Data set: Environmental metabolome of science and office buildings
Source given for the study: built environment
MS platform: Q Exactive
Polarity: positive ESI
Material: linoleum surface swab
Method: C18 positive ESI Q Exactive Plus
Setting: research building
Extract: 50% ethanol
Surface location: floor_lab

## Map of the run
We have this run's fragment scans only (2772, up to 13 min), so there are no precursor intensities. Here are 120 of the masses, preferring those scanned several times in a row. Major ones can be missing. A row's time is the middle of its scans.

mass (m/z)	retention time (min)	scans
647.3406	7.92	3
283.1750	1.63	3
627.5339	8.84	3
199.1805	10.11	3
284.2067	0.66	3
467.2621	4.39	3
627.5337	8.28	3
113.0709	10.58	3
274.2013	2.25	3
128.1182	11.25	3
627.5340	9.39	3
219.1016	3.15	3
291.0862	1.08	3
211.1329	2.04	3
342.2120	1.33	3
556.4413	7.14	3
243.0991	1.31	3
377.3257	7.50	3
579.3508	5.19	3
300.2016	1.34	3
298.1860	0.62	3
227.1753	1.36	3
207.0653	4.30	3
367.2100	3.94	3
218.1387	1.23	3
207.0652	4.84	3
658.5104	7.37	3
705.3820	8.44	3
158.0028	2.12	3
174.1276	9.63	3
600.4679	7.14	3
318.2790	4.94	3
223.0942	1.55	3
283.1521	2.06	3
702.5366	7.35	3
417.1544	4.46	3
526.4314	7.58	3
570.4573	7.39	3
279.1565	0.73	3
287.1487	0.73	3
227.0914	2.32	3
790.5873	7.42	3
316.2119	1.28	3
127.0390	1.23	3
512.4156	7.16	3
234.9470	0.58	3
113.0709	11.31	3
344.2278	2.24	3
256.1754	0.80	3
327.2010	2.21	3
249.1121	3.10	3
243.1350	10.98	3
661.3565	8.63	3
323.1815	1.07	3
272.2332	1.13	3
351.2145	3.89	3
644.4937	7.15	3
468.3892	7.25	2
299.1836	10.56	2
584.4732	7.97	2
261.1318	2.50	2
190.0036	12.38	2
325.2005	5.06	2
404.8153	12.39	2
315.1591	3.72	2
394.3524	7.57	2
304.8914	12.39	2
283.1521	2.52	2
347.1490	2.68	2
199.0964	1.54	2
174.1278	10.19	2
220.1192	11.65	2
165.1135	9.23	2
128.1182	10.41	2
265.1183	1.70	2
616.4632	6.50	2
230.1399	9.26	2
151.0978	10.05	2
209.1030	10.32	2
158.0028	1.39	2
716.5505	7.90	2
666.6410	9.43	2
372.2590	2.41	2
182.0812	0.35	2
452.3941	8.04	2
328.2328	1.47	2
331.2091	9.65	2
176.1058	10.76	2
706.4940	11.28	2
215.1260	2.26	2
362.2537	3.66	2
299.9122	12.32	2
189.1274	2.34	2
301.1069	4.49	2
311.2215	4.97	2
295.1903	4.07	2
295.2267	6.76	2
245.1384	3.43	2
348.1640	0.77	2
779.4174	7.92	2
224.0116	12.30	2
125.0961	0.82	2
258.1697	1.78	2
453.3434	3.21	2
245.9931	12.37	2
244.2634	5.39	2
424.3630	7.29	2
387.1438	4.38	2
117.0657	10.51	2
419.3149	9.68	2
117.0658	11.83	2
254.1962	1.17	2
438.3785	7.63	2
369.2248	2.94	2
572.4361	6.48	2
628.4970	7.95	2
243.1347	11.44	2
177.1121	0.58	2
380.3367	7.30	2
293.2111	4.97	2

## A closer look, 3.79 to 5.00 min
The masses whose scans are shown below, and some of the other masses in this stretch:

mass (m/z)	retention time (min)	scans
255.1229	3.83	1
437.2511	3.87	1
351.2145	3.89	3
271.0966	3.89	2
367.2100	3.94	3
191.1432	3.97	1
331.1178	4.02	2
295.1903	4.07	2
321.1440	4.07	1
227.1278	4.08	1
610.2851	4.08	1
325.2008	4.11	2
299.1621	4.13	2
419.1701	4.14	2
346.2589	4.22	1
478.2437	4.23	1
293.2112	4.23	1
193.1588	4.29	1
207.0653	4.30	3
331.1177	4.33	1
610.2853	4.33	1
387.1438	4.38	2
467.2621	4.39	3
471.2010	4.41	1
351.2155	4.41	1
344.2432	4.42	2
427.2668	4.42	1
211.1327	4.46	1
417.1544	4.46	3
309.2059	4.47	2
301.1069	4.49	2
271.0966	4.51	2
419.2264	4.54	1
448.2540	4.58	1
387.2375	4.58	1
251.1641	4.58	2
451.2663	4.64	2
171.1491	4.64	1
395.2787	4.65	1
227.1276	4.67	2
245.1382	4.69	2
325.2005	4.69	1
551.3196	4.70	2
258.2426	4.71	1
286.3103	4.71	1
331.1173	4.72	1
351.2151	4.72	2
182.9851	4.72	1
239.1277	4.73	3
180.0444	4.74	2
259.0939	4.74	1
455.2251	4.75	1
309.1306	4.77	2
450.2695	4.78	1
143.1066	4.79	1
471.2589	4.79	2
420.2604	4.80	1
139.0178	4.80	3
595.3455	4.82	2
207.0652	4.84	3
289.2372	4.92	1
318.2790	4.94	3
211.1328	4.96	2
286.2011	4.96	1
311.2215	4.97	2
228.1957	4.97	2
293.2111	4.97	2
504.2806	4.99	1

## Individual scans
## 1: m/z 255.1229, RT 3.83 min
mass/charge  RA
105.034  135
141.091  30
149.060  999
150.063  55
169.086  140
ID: Tentatively 2-[2-(2-hydroxyethoxy)ethoxy]ethyl benzoate, O=C(OCCOCCOCCO)c1ccccc1 (C13H18O5, [M+H]+). (p = 0.62). Class: Benzene and substituted derivatives.
Peaks: 169.086 = C9H13O3+; 149.060 = C9H9O2+; 105.034 = C7H5O+
Candidates for C13H18O5 [M+H]+, with the chance of each: 2-[2-(2-hydroxyethoxy)ethoxy]ethyl benzoate, O=C(OCCOCCOCCO)c1ccccc1: 0.62; none of these: 0.38

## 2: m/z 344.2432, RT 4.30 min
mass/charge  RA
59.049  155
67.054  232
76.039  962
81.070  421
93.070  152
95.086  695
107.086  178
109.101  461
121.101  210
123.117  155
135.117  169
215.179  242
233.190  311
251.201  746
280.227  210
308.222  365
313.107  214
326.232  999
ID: Ion C18H34NO5+, likely [M+H]+ of C18H33NO5; structure open. (p = 0.97).
Peaks: 326.232 = C18H32NO4+; 308.222 = C18H30NO3+; 280.227 = C17H30NO2+; 251.201 = C16H27O2+; 233.190 = C16H25O+; 215.179 = C16H23+; 135.117 = C10H15+; 123.117 = C9H15+; 121.101 = C9H13+; 109.101 = C8H13+; 107.086 = C8H11+; 95.086 = C7H11+; 93.070 = C7H9+; 81.070 = C6H9+; 76.039 = C2H6NO2+; 67.054 = C5H7+; 59.049 = C3H7O+
Candidates for C18H33NO5 [M+H]+, with the chance of each: O=C(O)CNC(=O)CCCCCCCCC(=O)CCCCCCO (in silico): 0.09; 16-(carboxymethylamino)-16-oxohexadecanoic acid, O=C(O)CCCCCCCCCCCCCCC(=O)NCC(=O)O (in silico): 0.03; none of these: 0.88

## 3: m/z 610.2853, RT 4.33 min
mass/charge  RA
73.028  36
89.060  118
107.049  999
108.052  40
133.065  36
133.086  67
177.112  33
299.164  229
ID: Ion C30H44NO12+, likely [M+NH4]+ of C30H40O12; structure open. This ion alone may not settle the call. (p = 0.91).
Peaks: 299.164 = C19H23O3+; 133.086 = C6H13O3+; 107.049 = C7H7O+; 89.060 = C4H9O2+

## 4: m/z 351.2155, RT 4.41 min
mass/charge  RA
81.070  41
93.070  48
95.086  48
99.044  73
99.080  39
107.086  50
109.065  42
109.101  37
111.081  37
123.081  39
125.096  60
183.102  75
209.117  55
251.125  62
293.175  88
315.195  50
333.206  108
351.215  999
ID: Composition C20H31O5+; not identified further. (p = 1.00).
Peaks: 351.215 = C20H31O5+ (precursor); 333.206 = C20H29O4+; 315.195 = C20H27O3+; 293.175 = C17H25O4+; 209.117 = C12H17O3+; 183.102 = C10H15O3+; 125.096 = C8H13O+; 123.081 = C8H11O+; 111.081 = C7H11O+; 109.101 = C8H13+; 109.065 = C7H9O+; 107.086 = C8H11+; 99.080 = C6H11O+; 99.044 = C5H7O2+; 95.086 = C7H11+; 93.070 = C7H9+; 81.070 = C6H9+

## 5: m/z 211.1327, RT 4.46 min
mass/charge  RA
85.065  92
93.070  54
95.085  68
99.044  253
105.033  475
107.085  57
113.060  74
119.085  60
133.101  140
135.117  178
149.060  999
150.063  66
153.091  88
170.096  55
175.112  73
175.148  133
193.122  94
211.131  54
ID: Composition C12H19O3+; not identified further. (p = 1.00).
Peaks: 211.131 = C12H19O3+ (precursor); 193.122 = C12H17O2+; 175.112 = C12H15O+; 153.091 = C9H13O2+; 149.060 = C9H9O2+; 135.117 = C10H15+; 133.101 = C10H13+; 119.085 = C9H11+; 113.060 = C6H9O2+; 107.085 = C8H11+; 105.033 = C7H5O+; 99.044 = C5H7O2+; 95.085 = C7H11+; 93.070 = C7H9+; 85.065 = C5H9O+

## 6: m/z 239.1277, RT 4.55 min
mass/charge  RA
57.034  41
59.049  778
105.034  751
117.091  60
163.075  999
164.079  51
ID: Ion C13H19O4+, likely [M+H]+ of C13H18O4; structure open. (p = 0.98).
Peaks: 163.075 = C10H11O2+; 117.091 = C6H13O2+; 105.034 = C7H5O+; 59.049 = C3H7O+; 57.034 = C3H5O+
Candidates for C13H18O4 [M+H]+, with the chance of each: 2-[2-(2-methoxyethoxy)ethoxy]-1-phenylethanone, COCCOCCOCC(=O)c1ccccc1: 0.14; 1-(2-hydroxypropoxy)propan-2-yl benzoate, CC(O)COCC(C)OC(=O)c1ccccc1: 0.09; none of these: 0.77

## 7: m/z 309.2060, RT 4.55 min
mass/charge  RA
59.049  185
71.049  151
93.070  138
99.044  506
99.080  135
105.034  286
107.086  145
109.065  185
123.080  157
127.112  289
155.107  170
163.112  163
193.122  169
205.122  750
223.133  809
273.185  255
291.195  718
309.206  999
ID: Composition C18H29O4+; not identified further. (p = 0.99).
Peaks: 309.206 = C18H29O4+ (precursor); 291.195 = C18H27O3+; 273.185 = C18H25O2+; 223.133 = C13H19O3+; 205.122 = C13H17O2+; 193.122 = C12H17O2+; 163.112 = C11H15O+; 155.107 = C9H15O2+; 127.112 = C8H15O+; 123.080 = C8H11O+; 109.065 = C7H9O+; 107.086 = C8H11+; 105.034 = C7H5O+; 99.080 = C6H11O+; 99.044 = C5H7O2+; 93.070 = C7H9+; 71.049 = C4H7O+; 59.049 = C3H7O+

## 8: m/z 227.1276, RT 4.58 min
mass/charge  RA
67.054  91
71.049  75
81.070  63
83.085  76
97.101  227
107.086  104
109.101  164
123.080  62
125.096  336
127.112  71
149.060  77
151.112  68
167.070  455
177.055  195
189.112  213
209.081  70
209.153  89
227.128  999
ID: Composition C12H19O4+; not identified further. May be an in-source fragment. (p = 0.99).
Peaks: 227.128 = C12H19O4+ (precursor); 189.112 = C9H17O4+; 167.070 = C9H11O3+; 151.112 = C10H15O+; 149.060 = C9H9O2+; 127.112 = C8H15O+; 125.096 = C8H13O+; 123.080 = C8H11O+; 109.101 = C8H13+; 107.086 = C8H11+; 97.101 = C7H13+; 83.085 = C6H11+; 81.070 = C6H9+; 71.049 = C4H7O+; 67.054 = C5H7+

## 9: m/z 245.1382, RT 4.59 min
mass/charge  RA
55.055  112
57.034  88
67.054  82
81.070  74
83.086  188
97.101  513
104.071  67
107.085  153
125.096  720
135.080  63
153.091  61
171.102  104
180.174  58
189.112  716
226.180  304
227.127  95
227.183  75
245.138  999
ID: Composition C12H21O5+; not identified further. (p = 0.97).
Peaks: 245.138 = C12H21O5+ (precursor); 227.127 = C12H19O4+; 189.112 = C9H17O4+; 171.102 = C9H15O3+; 153.091 = C9H13O2+; 135.080 = C9H11O+; 125.096 = C8H13O+; 107.085 = C8H11+; 97.101 = C7H13+; 83.086 = C6H11+; 81.070 = C6H9+; 67.054 = C5H7+; 57.034 = C3H5O+; 55.055 = C4H7+

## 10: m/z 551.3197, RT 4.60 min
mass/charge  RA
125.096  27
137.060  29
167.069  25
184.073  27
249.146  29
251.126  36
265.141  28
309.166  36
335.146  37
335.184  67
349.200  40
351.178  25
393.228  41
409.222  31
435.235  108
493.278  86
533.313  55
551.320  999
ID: Tentative composition C28H48NaO9+. (p = 0.57).
Peaks: 551.320 = C28H48NaO9+ (precursor); 435.235 = C22H36NaO7+; 409.222 = C22H33O7+; 393.228 = C22H33O6+; 351.178 = C17H28NaO6+; 335.146 = C16H24NaO6+; 309.166 = C15H26NaO5+; 265.141 = C13H22NaO4+; 251.126 = C12H20NaO4+; 249.146 = C13H22NaO3+; 137.060 = C8H9O2+; 125.096 = C8H13O+

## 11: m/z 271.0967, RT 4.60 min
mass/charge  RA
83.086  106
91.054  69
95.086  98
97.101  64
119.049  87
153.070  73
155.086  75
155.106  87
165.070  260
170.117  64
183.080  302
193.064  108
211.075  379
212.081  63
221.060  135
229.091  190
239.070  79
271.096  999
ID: Ion C16H15O4+, likely [M+H]+ of C16H14O4; structure open. (p = 0.82).
Peaks: 271.096 = C16H15O4+ (precursor); 239.070 = C15H11O3+; 221.060 = C15H9O2+; 211.075 = C14H11O2+; 193.064 = C14H9O+; 183.080 = C13H11O+; 165.070 = C13H9+; 155.086 = C12H11+; 153.070 = C12H9+; 119.049 = C8H7O+; 91.054 = C7H7+

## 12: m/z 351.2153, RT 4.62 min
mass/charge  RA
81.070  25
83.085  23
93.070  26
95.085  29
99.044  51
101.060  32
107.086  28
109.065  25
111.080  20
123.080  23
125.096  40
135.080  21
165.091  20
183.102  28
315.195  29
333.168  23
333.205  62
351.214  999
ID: Precursor loses H2O to 333.205, 2 H2O to 315.195. Tentative formulas, best first: C20H31O5+, score 0.90. If C20H31O5+: fragments: 333.205 C20H29O4+, 315.195 C20H27O3+, 183.102 C10H15O3+, 165.091 C10H13O2+, 135.080 C9H11O+, 125.096 C8H13O+, 123.080 C8H11O+, 111.080 C7H11O+, 109.065 C7H9O+, 107.086 C8H11+, 101.060 C5H9O2+, 99.044 C5H7O2+, 95.085 C7H11+, 93.070 C7H9+, 83.085 C6H11+, 81.070 C6H9+.

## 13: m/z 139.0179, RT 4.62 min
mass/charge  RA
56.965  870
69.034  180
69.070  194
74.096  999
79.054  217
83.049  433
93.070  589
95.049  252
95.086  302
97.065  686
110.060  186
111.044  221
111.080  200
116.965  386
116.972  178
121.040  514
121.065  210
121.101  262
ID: Unassigned.

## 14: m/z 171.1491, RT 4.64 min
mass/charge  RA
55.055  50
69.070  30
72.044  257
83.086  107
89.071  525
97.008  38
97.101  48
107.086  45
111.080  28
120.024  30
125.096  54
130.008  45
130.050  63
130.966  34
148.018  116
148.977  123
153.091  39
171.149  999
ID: [M+H]+ of C9H18N2O; a weak lead is 3-Cyclohexyl-1,1-dimethylurea, CN(C)C(=O)NC1CCCCC1 or something close to it. (p = 0.56).
Peaks: 171.149 = C9H19N2O+ (precursor); 125.096 = C8H13O+; 111.080 = C7H11O+; 107.086 = C8H11+; 97.101 = C7H13+; 89.071 = C3H9N2O+; 83.086 = C6H11+; 72.044 = C3H6NO+; 69.070 = C5H9+; 55.055 = C4H7+
Candidates for C9H18N2O [M+H]+, with the chance of each: 3-Cyclohexyl-1,1-dimethylurea, CN(C)C(=O)NC1CCCCC1: 0.47; none of these: 0.53

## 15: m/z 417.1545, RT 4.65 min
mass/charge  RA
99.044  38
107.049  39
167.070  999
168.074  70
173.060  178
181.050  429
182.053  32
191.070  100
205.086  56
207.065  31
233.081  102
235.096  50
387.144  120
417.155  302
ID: Composition C22H25O8+; not identified further. (p = 0.96).
Peaks: 417.155 = C22H25O8+ (precursor); 387.144 = C21H23O7+; 235.096 = C13H15O4+; 233.081 = C13H13O4+; 205.086 = C12H13O3+; 191.070 = C11H11O3+; 181.050 = C9H9O4+; 173.060 = C11H9O2+; 167.070 = C9H11O3+

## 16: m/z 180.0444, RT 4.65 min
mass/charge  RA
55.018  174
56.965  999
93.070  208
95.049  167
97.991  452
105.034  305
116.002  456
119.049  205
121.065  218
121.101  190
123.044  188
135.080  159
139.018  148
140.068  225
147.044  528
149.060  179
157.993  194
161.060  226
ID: Probably not a sample metabolite as such: calcium adduct ion, CaC6H10N3O+. A better scan would help confirm this. (p = 0.92)

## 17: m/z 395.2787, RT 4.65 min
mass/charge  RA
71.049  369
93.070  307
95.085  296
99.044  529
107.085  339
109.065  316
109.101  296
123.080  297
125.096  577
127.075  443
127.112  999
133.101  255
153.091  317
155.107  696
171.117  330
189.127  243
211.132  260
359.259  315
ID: Composition C23H39O5+; not identified further. (p = 0.96).
Peaks: 359.259 = C23H35O3+; 211.132 = C12H19O3+; 189.127 = C13H17O+; 171.117 = C13H15+; 155.107 = C9H15O2+; 153.091 = C9H13O2+; 133.101 = C10H13+; 127.112 = C8H15O+; 127.075 = C7H11O2+; 125.096 = C8H13O+; 123.080 = C8H11O+; 109.101 = C8H13+; 109.065 = C7H9O+; 107.085 = C8H11+; 99.044 = C5H7O2+; 95.085 = C7H11+; 93.070 = C7H9+; 71.049 = C4H7O+

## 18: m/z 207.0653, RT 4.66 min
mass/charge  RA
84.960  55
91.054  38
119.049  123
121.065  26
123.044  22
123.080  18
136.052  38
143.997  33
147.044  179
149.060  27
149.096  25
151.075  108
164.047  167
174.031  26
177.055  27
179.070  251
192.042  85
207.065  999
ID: Ion C11H11O4+, likely [M+H]+ of C11H10O4; structure open. (p = 0.97).
Peaks: 207.065 = C11H11O4+ (precursor); 192.042 = C10H8O4+•; 179.070 = C10H11O3+; 177.055 = C10H9O3+; 174.031 = C10H6O3+•; 164.047 = C9H8O3+•; 151.075 = C9H11O2+; 149.060 = C9H9O2+; 147.044 = C9H7O2+; 136.052 = C8H8O2+•; 123.080 = C8H11O+; 123.044 = C7H7O2+; 121.065 = C8H9O+; 119.049 = C8H7O+; 91.054 = C7H7+

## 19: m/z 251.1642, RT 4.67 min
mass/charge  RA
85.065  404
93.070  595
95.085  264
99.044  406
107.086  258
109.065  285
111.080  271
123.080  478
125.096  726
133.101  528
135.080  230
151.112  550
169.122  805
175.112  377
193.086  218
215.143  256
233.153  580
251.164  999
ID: Composition C15H23O3+; not identified further. (p = 1.00).
Peaks: 251.164 = C15H23O3+ (precursor); 233.153 = C15H21O2+; 215.143 = C15H19O+; 193.086 = C11H13O3+; 175.112 = C12H15O+; 169.122 = C10H17O2+; 151.112 = C10H15O+; 135.080 = C9H11O+; 133.101 = C10H13+; 125.096 = C8H13O+; 123.080 = C8H11O+; 111.080 = C7H11O+; 109.065 = C7H9O+; 107.086 = C8H11+; 99.044 = C5H7O2+; 95.085 = C7H11+; 93.070 = C7H9+; 85.065 = C5H9O+

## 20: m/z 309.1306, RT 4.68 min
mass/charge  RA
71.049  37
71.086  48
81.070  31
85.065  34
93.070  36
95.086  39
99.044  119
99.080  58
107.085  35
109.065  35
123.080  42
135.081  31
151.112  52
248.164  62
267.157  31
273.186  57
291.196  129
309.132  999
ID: Tentative composition C14H22NaO6+. This ion alone may not settle the call. (p = 0.89).
Peaks: 309.132 = C14H22NaO6+ (precursor); 151.112 = C10H15O+; 135.081 = C9H11O+; 123.080 = C8H11O+; 109.065 = C7H9O+; 107.085 = C8H11+; 99.080 = C6H11O+; 99.044 = C5H7O2+; 95.086 = C7H11+; 93.070 = C7H9+; 85.065 = C5H9O+; 81.070 = C6H9+; 71.086 = C5H11+; 71.049 = C4H7O+

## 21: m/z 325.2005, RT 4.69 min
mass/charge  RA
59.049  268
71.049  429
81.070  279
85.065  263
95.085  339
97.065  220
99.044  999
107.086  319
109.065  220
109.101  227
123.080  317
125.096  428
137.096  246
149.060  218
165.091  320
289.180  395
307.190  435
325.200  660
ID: Composition C18H29O5+; not identified further. (p = 1.00).
Peaks: 325.200 = C18H29O5+ (precursor); 307.190 = C18H27O4+; 289.180 = C18H25O3+; 165.091 = C10H13O2+; 149.060 = C9H9O2+; 137.096 = C9H13O+; 125.096 = C8H13O+; 123.080 = C8H11O+; 109.101 = C8H13+; 109.065 = C7H9O+; 107.086 = C8H11+; 99.044 = C5H7O2+; 97.065 = C6H9O+; 95.085 = C7H11+; 85.065 = C5H9O+; 81.070 = C6H9+; 71.049 = C4H7O+; 59.049 = C3H7O+

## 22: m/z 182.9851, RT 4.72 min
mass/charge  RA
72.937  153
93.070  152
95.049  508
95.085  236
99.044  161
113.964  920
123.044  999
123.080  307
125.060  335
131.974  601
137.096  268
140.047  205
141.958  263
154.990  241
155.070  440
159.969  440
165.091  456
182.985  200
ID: Probably not a sample metabolite as such: iron adduct ion, FeC5H7N2O2+. A better scan would help confirm this. (p = 0.86)

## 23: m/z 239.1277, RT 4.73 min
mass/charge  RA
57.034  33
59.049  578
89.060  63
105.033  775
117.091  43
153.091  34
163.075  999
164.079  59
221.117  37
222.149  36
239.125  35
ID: Ion C13H19O4+, likely [M+H]+ of C13H18O4; structure open. (p = 0.99).
Peaks: 239.125 = C13H19O4+ (precursor); 163.075 = C10H11O2+; 117.091 = C6H13O2+; 105.033 = C7H5O+; 89.060 = C4H9O2+; 59.049 = C3H7O+
Candidates for C13H18O4 [M+H]+, with the chance of each: 1-(2-hydroxypropoxy)propan-2-yl benzoate, CC(O)COCC(C)OC(=O)c1ccccc1: 0.10; none of these: 0.90

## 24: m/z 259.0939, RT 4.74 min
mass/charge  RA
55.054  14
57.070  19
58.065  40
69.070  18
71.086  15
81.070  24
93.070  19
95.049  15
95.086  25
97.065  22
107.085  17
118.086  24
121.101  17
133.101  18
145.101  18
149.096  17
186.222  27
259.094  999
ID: Tentative composition C13H16NaO4+. The call may need more than this one scan. (p = 0.68).
Peaks: 259.094 = C13H16NaO4+ (precursor); 149.096 = C10H13O+; 145.101 = C11H13+; 133.101 = C10H13+; 121.101 = C9H13+; 107.085 = C8H11+; 97.065 = C6H9O+; 95.086 = C7H11+; 95.049 = C6H7O+; 93.070 = C7H9+; 81.070 = C6H9+; 71.086 = C5H11+; 69.070 = C5H9+; 57.070 = C4H9+; 55.054 = C4H7+

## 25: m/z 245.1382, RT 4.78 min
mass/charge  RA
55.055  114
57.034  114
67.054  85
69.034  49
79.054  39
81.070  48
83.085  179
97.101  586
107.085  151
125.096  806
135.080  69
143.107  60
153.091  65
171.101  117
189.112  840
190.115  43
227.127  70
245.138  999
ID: Composition C12H21O5+; not identified further. (p = 1.00).
Peaks: 245.138 = C12H21O5+ (precursor); 227.127 = C12H19O4+; 189.112 = C9H17O4+; 171.101 = C9H15O3+; 153.091 = C9H13O2+; 143.107 = C8H15O2+; 135.080 = C9H11O+; 125.096 = C8H13O+; 107.085 = C8H11+; 97.101 = C7H13+; 83.085 = C6H11+; 81.070 = C6H9+; 79.054 = C6H7+; 69.034 = C4H5O+; 67.054 = C5H7+; 57.034 = C3H5O+; 55.055 = C4H7+

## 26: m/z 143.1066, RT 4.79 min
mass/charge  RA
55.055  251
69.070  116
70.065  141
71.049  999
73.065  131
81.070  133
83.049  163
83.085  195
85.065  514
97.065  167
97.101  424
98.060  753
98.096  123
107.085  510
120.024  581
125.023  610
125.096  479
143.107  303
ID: Precursor loses H2O to 125.096, 2 H2O to 107.085, CH2O2 to 97.101, C2H4O2 to 83.085. Low-mass fragments fit 125.096 C8H13O+, 98.096 C6H12N+, 98.060 C5H8NO+, 97.101 C7H13+, 97.065 C6H9O+, 85.065 C5H9O+, 83.085 C6H11+, 83.049 C5H7O+, 81.070 C6H9+, 73.065 C4H9O+, 71.049 C4H7O+, 70.065 C4H8N+, 69.070 C5H9+, 55.055 C4H7+.

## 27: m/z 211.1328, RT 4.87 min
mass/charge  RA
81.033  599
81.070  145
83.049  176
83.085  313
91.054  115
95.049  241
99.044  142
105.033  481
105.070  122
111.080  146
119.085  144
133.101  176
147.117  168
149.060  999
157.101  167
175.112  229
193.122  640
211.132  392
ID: Composition C12H19O3+; not identified further. (p = 1.00).
Peaks: 211.132 = C12H19O3+ (precursor); 193.122 = C12H17O2+; 175.112 = C12H15O+; 157.101 = C12H13+; 149.060 = C9H9O2+; 147.117 = C11H15+; 133.101 = C10H13+; 119.085 = C9H11+; 111.080 = C7H11O+; 105.070 = C8H9+; 105.033 = C7H5O+; 99.044 = C5H7O2+; 95.049 = C6H7O+; 91.054 = C7H7+; 83.085 = C6H11+; 83.049 = C5H7O+; 81.070 = C6H9+; 81.033 = C5H5O+

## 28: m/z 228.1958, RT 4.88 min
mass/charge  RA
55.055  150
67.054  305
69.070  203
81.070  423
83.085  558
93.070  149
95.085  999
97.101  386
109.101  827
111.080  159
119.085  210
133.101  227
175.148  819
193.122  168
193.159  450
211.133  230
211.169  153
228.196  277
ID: Composition C13H26NO2+; not identified further. (p = 1.00).
Peaks: 228.196 = C13H26NO2+ (precursor); 211.169 = C13H23O2+; 193.159 = C13H21O+; 175.148 = C13H19+; 133.101 = C10H13+; 119.085 = C9H11+; 111.080 = C7H11O+; 109.101 = C8H13+; 97.101 = C7H13+; 95.085 = C7H11+; 93.070 = C7H9+; 83.085 = C6H11+; 81.070 = C6H9+; 69.070 = C5H9+; 67.054 = C5H7+; 55.055 = C4H7+

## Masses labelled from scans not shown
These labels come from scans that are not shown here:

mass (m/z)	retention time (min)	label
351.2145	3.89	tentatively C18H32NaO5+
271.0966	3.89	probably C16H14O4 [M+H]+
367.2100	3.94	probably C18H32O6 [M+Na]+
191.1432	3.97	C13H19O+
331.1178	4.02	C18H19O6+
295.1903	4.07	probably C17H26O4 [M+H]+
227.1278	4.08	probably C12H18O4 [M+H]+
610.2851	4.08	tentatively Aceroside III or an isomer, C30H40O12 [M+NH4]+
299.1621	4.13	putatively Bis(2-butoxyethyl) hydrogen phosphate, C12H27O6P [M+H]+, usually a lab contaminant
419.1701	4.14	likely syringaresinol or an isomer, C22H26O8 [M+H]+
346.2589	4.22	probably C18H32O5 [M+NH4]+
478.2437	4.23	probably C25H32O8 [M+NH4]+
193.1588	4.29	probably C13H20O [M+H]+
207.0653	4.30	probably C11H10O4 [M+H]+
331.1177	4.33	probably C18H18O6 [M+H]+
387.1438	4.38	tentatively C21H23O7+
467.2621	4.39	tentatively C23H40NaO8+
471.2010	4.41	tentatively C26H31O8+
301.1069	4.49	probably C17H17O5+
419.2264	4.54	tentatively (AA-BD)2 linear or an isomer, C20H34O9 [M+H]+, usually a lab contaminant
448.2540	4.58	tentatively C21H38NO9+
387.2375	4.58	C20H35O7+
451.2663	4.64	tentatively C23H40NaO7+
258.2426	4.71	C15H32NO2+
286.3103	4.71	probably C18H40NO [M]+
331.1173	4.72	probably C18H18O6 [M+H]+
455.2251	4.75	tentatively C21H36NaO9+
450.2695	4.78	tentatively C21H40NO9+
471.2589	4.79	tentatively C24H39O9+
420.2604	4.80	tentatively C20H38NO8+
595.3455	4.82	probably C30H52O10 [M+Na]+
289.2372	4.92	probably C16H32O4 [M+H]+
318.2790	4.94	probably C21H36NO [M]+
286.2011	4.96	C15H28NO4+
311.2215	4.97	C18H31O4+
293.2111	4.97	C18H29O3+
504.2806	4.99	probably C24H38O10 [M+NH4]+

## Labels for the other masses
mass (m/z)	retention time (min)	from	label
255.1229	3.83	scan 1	tentatively 2-[2-(2-hydroxyethoxy)ethoxy]ethyl benzoate, C13H18O5 [M+H]+, usually a lab contaminant
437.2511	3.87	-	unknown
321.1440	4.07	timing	probably [M+Na]+ of the molecule that gives 299.1621 (putatively Bis(2-butoxyethyl) hydrogen phosphate), usually a lab contaminant
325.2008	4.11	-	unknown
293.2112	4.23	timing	probably [M+H-2H2O]+ of the molecule that gives 346.2589 (C18H32O5)
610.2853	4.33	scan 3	probably C30H40O12 [M+NH4]+
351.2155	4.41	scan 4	C20H31O5+
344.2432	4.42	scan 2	probably C18H33NO5 [M+H]+
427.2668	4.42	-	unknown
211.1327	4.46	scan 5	C12H19O3+
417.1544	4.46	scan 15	C22H25O8+
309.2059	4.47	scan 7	C18H29O4+
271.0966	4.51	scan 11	probably C16H14O4 [M+H]+
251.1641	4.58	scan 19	C15H23O3+
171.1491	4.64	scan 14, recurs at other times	tentatively 3-Cyclohexyl-1,1-dimethylurea or an isomer, C9H18N2O [M+H]+ (perhaps background, or a peak's tail)
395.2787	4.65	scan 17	C23H39O5+
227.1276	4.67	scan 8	C12H19O4+
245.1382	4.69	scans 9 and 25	C12H21O5+
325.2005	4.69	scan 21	C18H29O5+
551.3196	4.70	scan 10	tentatively C28H48NaO9+
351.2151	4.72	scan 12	unknown
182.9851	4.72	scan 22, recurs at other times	probably an iron adduct ion (perhaps background, or a peak's tail)
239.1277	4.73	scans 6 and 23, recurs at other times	probably C13H18O4 [M+H]+ (perhaps background, or a peak's tail)
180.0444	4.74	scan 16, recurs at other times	probably a calcium adduct ion (perhaps background, or a peak's tail)
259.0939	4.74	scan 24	tentatively C13H16NaO4+
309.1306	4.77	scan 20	tentatively C14H22NaO6+
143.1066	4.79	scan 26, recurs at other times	unknown (perhaps background, or a peak's tail)
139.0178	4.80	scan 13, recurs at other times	unknown (perhaps background, or a peak's tail)
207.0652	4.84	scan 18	probably C11H10O4 [M+H]+
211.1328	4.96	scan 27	C12H19O3+
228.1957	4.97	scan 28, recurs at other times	C13H26NO2+ (perhaps background, or a peak's tail)

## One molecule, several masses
- At 4.13 min, 2 masses probably come from one molecule, putatively Bis(2-butoxyethyl) hydrogen phosphate (C12H27O6P), usually a lab contaminant: 299.1621 [M+H]+ and 321.1440 [M+Na]+.
- At 4.22 min, 2 masses probably come from one molecule, C18H32O5: 346.2589 [M+NH4]+ and 293.2112 [M+H-2H2O]+.